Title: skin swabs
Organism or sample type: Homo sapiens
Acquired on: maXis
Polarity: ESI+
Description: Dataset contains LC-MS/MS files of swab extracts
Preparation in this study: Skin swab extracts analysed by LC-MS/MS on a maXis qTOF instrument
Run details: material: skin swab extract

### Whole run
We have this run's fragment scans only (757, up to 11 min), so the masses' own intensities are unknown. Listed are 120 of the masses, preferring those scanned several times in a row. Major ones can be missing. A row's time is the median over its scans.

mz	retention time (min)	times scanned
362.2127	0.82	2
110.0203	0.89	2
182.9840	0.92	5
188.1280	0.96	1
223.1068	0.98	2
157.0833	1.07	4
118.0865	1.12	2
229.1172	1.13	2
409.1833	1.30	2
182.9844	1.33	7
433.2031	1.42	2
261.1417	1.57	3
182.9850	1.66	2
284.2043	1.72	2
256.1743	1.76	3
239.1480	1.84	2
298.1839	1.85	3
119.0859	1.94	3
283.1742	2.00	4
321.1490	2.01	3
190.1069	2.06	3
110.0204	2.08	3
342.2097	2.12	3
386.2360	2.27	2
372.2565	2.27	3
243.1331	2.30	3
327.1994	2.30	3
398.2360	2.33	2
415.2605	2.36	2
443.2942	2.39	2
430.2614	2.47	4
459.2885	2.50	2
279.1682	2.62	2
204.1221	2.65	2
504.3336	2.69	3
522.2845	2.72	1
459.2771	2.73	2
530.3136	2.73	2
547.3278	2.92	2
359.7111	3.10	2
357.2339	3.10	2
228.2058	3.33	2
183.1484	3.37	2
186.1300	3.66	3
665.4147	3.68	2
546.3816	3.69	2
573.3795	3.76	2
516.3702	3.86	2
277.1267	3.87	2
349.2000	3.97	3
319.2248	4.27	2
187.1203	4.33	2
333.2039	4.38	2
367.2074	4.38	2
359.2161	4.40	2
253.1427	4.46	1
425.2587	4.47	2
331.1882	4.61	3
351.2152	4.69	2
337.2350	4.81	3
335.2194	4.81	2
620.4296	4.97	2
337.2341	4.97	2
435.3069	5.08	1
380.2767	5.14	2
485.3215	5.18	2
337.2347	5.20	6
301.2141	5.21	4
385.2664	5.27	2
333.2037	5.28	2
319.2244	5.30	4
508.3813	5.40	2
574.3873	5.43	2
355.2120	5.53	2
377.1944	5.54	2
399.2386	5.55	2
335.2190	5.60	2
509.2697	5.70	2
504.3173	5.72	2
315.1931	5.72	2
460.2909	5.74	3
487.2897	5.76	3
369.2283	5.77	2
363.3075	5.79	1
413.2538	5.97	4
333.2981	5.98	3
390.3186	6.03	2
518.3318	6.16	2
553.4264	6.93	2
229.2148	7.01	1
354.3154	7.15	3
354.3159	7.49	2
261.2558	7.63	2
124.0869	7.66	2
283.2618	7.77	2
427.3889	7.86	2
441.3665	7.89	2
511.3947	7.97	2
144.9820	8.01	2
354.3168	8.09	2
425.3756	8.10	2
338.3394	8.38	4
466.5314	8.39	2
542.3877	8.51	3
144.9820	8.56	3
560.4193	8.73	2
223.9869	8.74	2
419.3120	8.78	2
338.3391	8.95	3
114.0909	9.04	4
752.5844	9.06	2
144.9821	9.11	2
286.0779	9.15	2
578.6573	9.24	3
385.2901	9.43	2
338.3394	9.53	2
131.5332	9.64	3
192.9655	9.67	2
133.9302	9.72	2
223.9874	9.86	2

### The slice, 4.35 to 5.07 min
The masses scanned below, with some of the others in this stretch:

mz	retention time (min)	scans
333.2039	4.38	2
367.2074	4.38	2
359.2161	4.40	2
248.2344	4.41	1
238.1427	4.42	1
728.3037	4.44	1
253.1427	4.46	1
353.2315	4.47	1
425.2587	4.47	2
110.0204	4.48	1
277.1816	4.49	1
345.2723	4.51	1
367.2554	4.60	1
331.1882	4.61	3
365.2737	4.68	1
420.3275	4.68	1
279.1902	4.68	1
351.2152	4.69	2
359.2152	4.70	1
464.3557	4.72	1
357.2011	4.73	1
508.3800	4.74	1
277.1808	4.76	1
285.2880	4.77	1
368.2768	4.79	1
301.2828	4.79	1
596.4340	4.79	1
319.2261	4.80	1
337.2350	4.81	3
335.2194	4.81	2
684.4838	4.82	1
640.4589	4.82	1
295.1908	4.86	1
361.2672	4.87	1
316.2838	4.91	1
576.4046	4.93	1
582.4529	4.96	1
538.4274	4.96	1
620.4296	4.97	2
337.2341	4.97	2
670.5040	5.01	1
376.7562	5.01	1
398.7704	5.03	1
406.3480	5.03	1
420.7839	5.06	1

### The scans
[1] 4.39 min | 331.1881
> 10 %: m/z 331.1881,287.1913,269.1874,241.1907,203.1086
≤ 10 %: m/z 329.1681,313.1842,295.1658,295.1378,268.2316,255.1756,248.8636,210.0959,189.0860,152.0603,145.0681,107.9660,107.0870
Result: The ion is C20H27O4+. This scan alone may not settle the call.

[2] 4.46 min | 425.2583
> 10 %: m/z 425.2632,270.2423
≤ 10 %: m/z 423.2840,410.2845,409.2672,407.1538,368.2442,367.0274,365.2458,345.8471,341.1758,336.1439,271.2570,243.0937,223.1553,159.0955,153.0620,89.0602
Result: C20H38N2NaO6+; most likely C20H38N2O6 as [M+Na]+. No structure assigned. This scan alone may not settle the call.
Peaks: 89.0602 C4H9O2+; 153.0620 C5H10N2NaO2+; 243.0937 C8H16N2NaO5+; 270.2423 C16H32NO2+; 365.2458 C20H33N2O4+; 425.2632 precursor
Ranked candidates for C20H38N2O6 [M+Na]+: CCCCCCCCCCCC(=O)N(CCO)CCN(CC(=O)O)CC(=O)O, p=29%; CCCCCCCCCCCCN(CCN(CC(=O)O)CC(=O)O)CC(=O)O, p=4%; not listed, p=67%

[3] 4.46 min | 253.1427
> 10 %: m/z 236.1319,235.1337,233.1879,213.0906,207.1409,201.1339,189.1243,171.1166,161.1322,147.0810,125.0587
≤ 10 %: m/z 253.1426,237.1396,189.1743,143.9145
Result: C14H21O4+; most likely C14H20O4 as [M+H]+. No structure assigned.
Peaks: 125.0587 C7H9O2+; 147.0810 C10H11O+; 161.1322 C12H17+ (C2H4O4 lost); 171.1166 C13H15+; 235.1337 C14H19O3+ (H2O lost); 253.1426 precursor

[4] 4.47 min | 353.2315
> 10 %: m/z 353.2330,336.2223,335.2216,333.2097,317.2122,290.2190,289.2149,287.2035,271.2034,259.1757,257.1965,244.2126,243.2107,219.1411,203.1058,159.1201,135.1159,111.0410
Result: C20H33O5+; most likely C20H32O5 as [M+H]+. No structure assigned.
Peaks: 135.1159 C10H15+; 243.2107 C18H27+; 271.2034 C19H27O+; 287.2035 C19H27O2+; 289.2149 C19H29O2+ (CH2O2 + H2O lost); 317.2122 C20H29O3+ (2 H2O lost); 335.2216 C20H31O4+ (H2O lost); 353.2330 precursor

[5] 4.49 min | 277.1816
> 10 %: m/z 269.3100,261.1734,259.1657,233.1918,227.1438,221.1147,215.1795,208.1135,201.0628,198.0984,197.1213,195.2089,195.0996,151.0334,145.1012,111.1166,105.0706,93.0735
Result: Losses from the precursor: CO2 to 233.1918. By mass alone: 111.1166 C8H15+. Formula candidates: C17H25O3+ 0.24.

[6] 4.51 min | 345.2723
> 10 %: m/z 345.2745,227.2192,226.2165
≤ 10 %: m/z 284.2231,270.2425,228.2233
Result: [M+H]+ of C18H36N2O4; a weak lead is CCCCCCCCCCCC(=O)NCCN(CCO)CC(=O)O or something close to it.
Peaks: 226.2165 C14H28NO+; 345.2745 precursor

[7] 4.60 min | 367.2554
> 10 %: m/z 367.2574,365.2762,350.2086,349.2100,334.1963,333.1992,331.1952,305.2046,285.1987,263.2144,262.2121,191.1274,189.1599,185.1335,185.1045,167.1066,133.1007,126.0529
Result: Ion formula probably C18H36N2NaO4+. This ion alone may not settle the call.

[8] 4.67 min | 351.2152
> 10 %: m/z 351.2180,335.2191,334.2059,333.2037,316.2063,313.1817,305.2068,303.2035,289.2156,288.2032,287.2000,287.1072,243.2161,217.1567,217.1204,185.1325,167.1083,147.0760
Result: C20H31O5+; most likely C20H30O5 as [M+H]+. No structure assigned.
Peaks: 167.1083 C10H15O2+; 185.1325 C14H17+; 217.1204 C14H17O2+; 217.1567 C15H21O+; 287.2000 C19H27O2+ (CH2O2 + H2O lost); 289.2156 C19H29O2+ (CH2O3 lost); 333.2037 C20H29O4+ (H2O lost); 351.2180 precursor

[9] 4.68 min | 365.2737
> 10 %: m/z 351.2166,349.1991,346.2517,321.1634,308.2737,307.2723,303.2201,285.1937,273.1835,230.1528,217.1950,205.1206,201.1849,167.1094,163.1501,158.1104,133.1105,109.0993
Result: Ion formula probably C19H38N2NaO3+. This scan alone may not settle the call. Some main peaks are unassigned, so the spectrum may be mixed.

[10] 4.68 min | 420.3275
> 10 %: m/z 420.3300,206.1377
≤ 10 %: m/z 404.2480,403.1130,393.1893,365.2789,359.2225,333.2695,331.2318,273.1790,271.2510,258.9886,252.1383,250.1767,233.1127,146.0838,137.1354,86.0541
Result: Unassigned.

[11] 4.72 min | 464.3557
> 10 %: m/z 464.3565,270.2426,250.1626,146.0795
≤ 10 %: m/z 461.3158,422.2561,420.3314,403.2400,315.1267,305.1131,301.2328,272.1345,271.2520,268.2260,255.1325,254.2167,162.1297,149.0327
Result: By mass alone: 146.0795 C6H12NO3+.

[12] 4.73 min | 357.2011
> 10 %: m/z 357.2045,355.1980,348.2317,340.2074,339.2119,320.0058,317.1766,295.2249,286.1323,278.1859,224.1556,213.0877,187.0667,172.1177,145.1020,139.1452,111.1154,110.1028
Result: The ion is C20H30NaO4+. This ion alone may not settle the call.

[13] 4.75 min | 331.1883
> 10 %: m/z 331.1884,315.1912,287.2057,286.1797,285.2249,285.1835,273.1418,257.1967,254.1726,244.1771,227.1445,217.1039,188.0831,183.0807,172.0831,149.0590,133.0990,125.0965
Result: The ion is C20H27O4+. This scan alone may not settle the call. Some main peaks are unassigned, so the spectrum may be mixed.

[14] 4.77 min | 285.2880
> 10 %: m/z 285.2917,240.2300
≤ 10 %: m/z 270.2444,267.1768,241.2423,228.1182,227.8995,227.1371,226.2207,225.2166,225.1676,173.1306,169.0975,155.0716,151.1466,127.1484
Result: C17H37N2O+; most likely C17H36N2O as [M+H]+. No structure assigned. This scan alone may not settle the call.
Peaks: 127.1484 C9H19+; 151.1466 C11H19+; 240.2300 C15H30NO+ (C2H7N lost); 285.2917 precursor
Ranked candidates for C17H36N2O [M+H]+: N-[3-(Dimethylamino)propyl]dodecanamide, CCCCCCCCCCCC(=O)NCCCN(C)C, p=11%; N-[2-(dimethylamino)ethyl]tridecanamide, CCCCCCCCCCCCC(=O)NCCN(C)C, p=3%; not listed, p=86%

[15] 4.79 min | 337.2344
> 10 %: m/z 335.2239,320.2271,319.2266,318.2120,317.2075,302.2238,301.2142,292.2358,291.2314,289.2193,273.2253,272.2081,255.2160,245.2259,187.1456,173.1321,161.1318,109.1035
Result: C20H33O4+; most likely C20H32O4 as [M+H]+. No structure assigned.
Peaks: 161.1318 C12H17+; 173.1321 C13H17+; 245.2259 C18H29+ (C2H4O4 lost); 289.2193 C19H29O2+ (CH4O2 lost); 291.2314 C19H31O2+ (CH2O2 lost); 301.2142 C20H29O2+ (2 H2O lost); 319.2266 C20H31O3+ (H2O lost)

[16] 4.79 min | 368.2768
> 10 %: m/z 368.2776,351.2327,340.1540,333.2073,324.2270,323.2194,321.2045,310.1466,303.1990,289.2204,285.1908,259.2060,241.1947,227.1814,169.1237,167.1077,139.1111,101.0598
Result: Ion formula probably C21H38NO4+. This scan alone may not settle the call.

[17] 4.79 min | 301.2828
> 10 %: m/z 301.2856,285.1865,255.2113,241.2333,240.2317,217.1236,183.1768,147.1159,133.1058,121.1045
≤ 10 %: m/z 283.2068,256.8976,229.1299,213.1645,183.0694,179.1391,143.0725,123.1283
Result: [M+H]+ of C17H36N2O2; a weak lead is lauramidopropyl dimethylamine oxide, CCCCCCCCCCCC(=O)NCCC[N+](C)(C)[O-] or something close to it. This scan alone may not settle the call.
Peaks: 147.1159 C11H15+; 240.2317 C15H30NO+ (C2H7NO lost); 301.2856 precursor

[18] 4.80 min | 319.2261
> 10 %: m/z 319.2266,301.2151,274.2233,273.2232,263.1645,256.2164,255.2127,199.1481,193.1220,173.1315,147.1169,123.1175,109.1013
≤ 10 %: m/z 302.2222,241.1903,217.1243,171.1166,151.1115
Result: Comes out with scan 15, and together they fit one molecule, C20H32O4, as [M+H]+ there and [M+H-H2O]+ here. The ion is then C20H31O3+.
Peaks: 109.1013 C8H13+; 123.1175 C9H15+; 147.1169 C11H15+; 151.1115 C10H15O+; 171.1166 C13H15+; 173.1315 C13H17+; 193.1220 C12H17O2+; 199.1481 C15H19+; 217.1243 C14H17O2+; 255.2127 C19H27+ (CH2O2 + H2O lost); 263.1645 C16H23O3+ (C4H8 lost); 273.2232 C19H29O+ (CH2O2 lost); 301.2151 C20H29O2+ (H2O lost); 319.2266 precursor

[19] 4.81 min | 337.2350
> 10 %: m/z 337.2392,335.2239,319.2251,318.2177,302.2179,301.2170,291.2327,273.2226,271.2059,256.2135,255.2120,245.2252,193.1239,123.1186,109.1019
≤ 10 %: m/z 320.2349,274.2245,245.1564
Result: C20H33O4+; most likely C20H32O4 as [M+H]+. No structure assigned.
Peaks: 109.1019 C8H13+; 123.1186 C9H15+; 193.1239 C12H17O2+; 245.2252 C18H29+ (C2H4O4 lost); 255.2120 C19H27+; 271.2059 C19H27O+; 273.2226 C19H29O+ (CH2O2 + H2O lost); 291.2327 C19H31O2+ (CH2O2 lost); 301.2170 C20H29O2+ (2 H2O lost); 319.2251 C20H31O3+ (H2O lost); 337.2392 precursor

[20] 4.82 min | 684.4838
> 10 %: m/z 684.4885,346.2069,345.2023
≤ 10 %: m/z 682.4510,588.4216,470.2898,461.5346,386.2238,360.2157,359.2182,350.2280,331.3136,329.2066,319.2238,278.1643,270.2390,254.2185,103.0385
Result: By mass alone: 103.0385 C4H7O3+.

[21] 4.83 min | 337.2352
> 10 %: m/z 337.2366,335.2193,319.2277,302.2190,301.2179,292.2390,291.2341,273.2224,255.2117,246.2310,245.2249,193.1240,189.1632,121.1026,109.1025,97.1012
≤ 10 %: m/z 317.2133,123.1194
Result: C20H33O4+; most likely C20H32O4 as [M+H]+. No structure assigned.
Peaks: 97.1012 C7H13+; 109.1025 C8H13+; 121.1026 C9H13+; 189.1632 C14H21+; 193.1240 C12H17O2+; 245.2249 C18H29+ (C2H4O4 lost); 255.2117 C19H27+; 273.2224 C19H29O+ (CH2O2 + H2O lost); 291.2341 C19H31O2+ (CH2O2 lost); 301.2179 C20H29O2+ (2 H2O lost); 319.2277 C20H31O3+ (H2O lost); 337.2366 precursor

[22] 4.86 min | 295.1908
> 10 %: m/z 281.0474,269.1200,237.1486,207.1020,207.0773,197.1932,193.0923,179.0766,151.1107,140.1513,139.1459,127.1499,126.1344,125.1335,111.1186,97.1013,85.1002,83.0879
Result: By mass alone: 125.1335 C9H17+, 111.1186 C8H15+, 97.1013 C7H13+, 85.1002 C6H13+.

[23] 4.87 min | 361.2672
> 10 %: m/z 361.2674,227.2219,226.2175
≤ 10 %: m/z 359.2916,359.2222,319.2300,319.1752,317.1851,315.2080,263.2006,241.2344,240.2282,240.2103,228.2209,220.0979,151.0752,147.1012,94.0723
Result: Ion formula probably C18H37N2O5+.
Peaks: 226.2175 C14H28NO+; 361.2674 precursor
Ranked candidates for C18H36N2O5 [M+H]+: CCCCCCCCCCCC(=O)NCCN(CC(=O)O)C(O)CO, p=45%; CCCCCCCCCCCC(=O)NCC[N+]([O-])(CCO)CC(=O)O (in silico), p=4%; not listed, p=51%

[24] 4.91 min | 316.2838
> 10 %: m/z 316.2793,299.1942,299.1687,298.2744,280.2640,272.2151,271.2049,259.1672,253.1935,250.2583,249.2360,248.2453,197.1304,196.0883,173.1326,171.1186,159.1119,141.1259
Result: Ion formula probably C18H38NO3+. Some main peaks are unassigned, so the spectrum may be mixed.

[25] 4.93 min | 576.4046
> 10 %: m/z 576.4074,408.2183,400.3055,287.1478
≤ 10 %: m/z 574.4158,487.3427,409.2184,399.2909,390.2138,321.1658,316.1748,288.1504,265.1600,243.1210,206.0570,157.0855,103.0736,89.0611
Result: By mass alone: 89.0611 C4H9O2+. Formula candidates: C30H59NO7P+ 0.29.

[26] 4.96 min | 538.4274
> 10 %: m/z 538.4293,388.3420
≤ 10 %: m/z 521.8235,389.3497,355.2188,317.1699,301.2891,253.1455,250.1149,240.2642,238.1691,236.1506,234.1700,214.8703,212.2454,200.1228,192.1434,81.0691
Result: [M+H]+ of C28H59NO8; a weak lead is CCCCCCCCCCCCN(CCOCCOCCOCCO)CCOCCOCCOCCO or something close to it. This scan alone may not settle the call.
Peaks: 81.0691 C6H9+; 234.1700 C11H24NO4+; 236.1506 C10H22NO5+; 388.3420 C22H46NO4+; 538.4293 precursor

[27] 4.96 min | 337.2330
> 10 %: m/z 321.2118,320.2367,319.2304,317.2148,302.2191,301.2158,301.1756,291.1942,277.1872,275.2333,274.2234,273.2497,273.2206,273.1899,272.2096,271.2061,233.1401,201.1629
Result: The ion is C20H33O4+. This scan alone may not settle the call. Some main peaks are unassigned, so the spectrum may be mixed.

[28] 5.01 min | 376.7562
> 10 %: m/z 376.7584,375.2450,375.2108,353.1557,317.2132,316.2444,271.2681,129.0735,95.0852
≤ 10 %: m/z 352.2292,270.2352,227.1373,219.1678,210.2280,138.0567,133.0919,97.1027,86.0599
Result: By mass alone: 97.1027 C7H13+, 86.0599 C4H8NO+.

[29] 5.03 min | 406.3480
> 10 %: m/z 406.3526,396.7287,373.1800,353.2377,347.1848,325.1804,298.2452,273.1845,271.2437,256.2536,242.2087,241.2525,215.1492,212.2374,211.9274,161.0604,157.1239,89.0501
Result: Ion formula probably C22H48NO5+. This scan alone may not settle the call. Some main peaks are unassigned, so the spectrum may be mixed.

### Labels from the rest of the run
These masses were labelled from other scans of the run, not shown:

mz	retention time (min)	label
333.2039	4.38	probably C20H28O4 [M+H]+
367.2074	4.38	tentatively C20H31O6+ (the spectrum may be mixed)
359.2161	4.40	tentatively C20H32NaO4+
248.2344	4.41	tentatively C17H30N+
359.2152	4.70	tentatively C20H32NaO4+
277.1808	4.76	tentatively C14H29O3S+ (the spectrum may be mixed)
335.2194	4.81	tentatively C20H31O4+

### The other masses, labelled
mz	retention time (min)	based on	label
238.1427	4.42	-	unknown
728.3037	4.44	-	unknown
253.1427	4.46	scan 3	probably C14H20O4 [M+H]+
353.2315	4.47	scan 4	probably C20H32O5 [M+H]+
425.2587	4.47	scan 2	probably C20H38N2O6 [M+Na]+
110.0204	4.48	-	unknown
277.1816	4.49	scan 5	unknown
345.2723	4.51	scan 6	tentatively CCCCCCCCCCCC(=O)NCCN(CCO)CC(=O)O or an isomer, C18H36N2O4 [M+H]+, usually a lab contaminant
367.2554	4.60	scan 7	tentatively C18H36N2NaO4+
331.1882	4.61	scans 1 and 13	probably C20H27O4+
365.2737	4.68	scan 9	tentatively C19H38N2NaO3+ (the spectrum may be mixed)
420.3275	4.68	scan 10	unknown
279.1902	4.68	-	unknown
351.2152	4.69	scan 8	probably C20H30O5 [M+H]+
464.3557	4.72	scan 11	unknown
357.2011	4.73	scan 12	probably C20H30NaO4+
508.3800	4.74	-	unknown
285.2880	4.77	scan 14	probably C17H36N2O [M+H]+
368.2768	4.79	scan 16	tentatively C21H38NO4+
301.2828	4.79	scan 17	tentatively lauramidopropyl dimethylamine oxide or an isomer, C17H36N2O2 [M+H]+, usually a lab contaminant
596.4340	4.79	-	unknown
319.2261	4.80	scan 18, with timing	probably [M+H-H2O]+ of the molecule that gives 337.2350 (C20H32O4)
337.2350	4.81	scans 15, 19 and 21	probably C20H32O4 [M+H]+
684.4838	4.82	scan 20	unknown
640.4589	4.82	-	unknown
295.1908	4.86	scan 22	unknown
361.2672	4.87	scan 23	tentatively C18H37N2O5+
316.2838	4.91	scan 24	tentatively C18H38NO3+ (the spectrum may be mixed)
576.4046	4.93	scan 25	unknown
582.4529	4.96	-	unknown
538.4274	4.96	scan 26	tentatively CCCCCCCCCCCCN(CCOCCOCCOCCO)CCOCCOCCOCCO or an isomer, C28H59NO8 [M+H]+, usually a lab contaminant
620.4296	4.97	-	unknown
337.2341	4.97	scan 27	probably C20H33O4+ (the spectrum may be mixed)
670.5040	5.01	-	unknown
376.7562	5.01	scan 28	unknown
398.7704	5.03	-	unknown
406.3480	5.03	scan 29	tentatively C22H48NO5+ (the spectrum may be mixed)
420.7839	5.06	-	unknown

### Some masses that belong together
- At 4.81 min, 2 masses probably come from one molecule, C20H32O4: 337.2350 [M+H]+ and 319.2261 [M+H-H2O]+.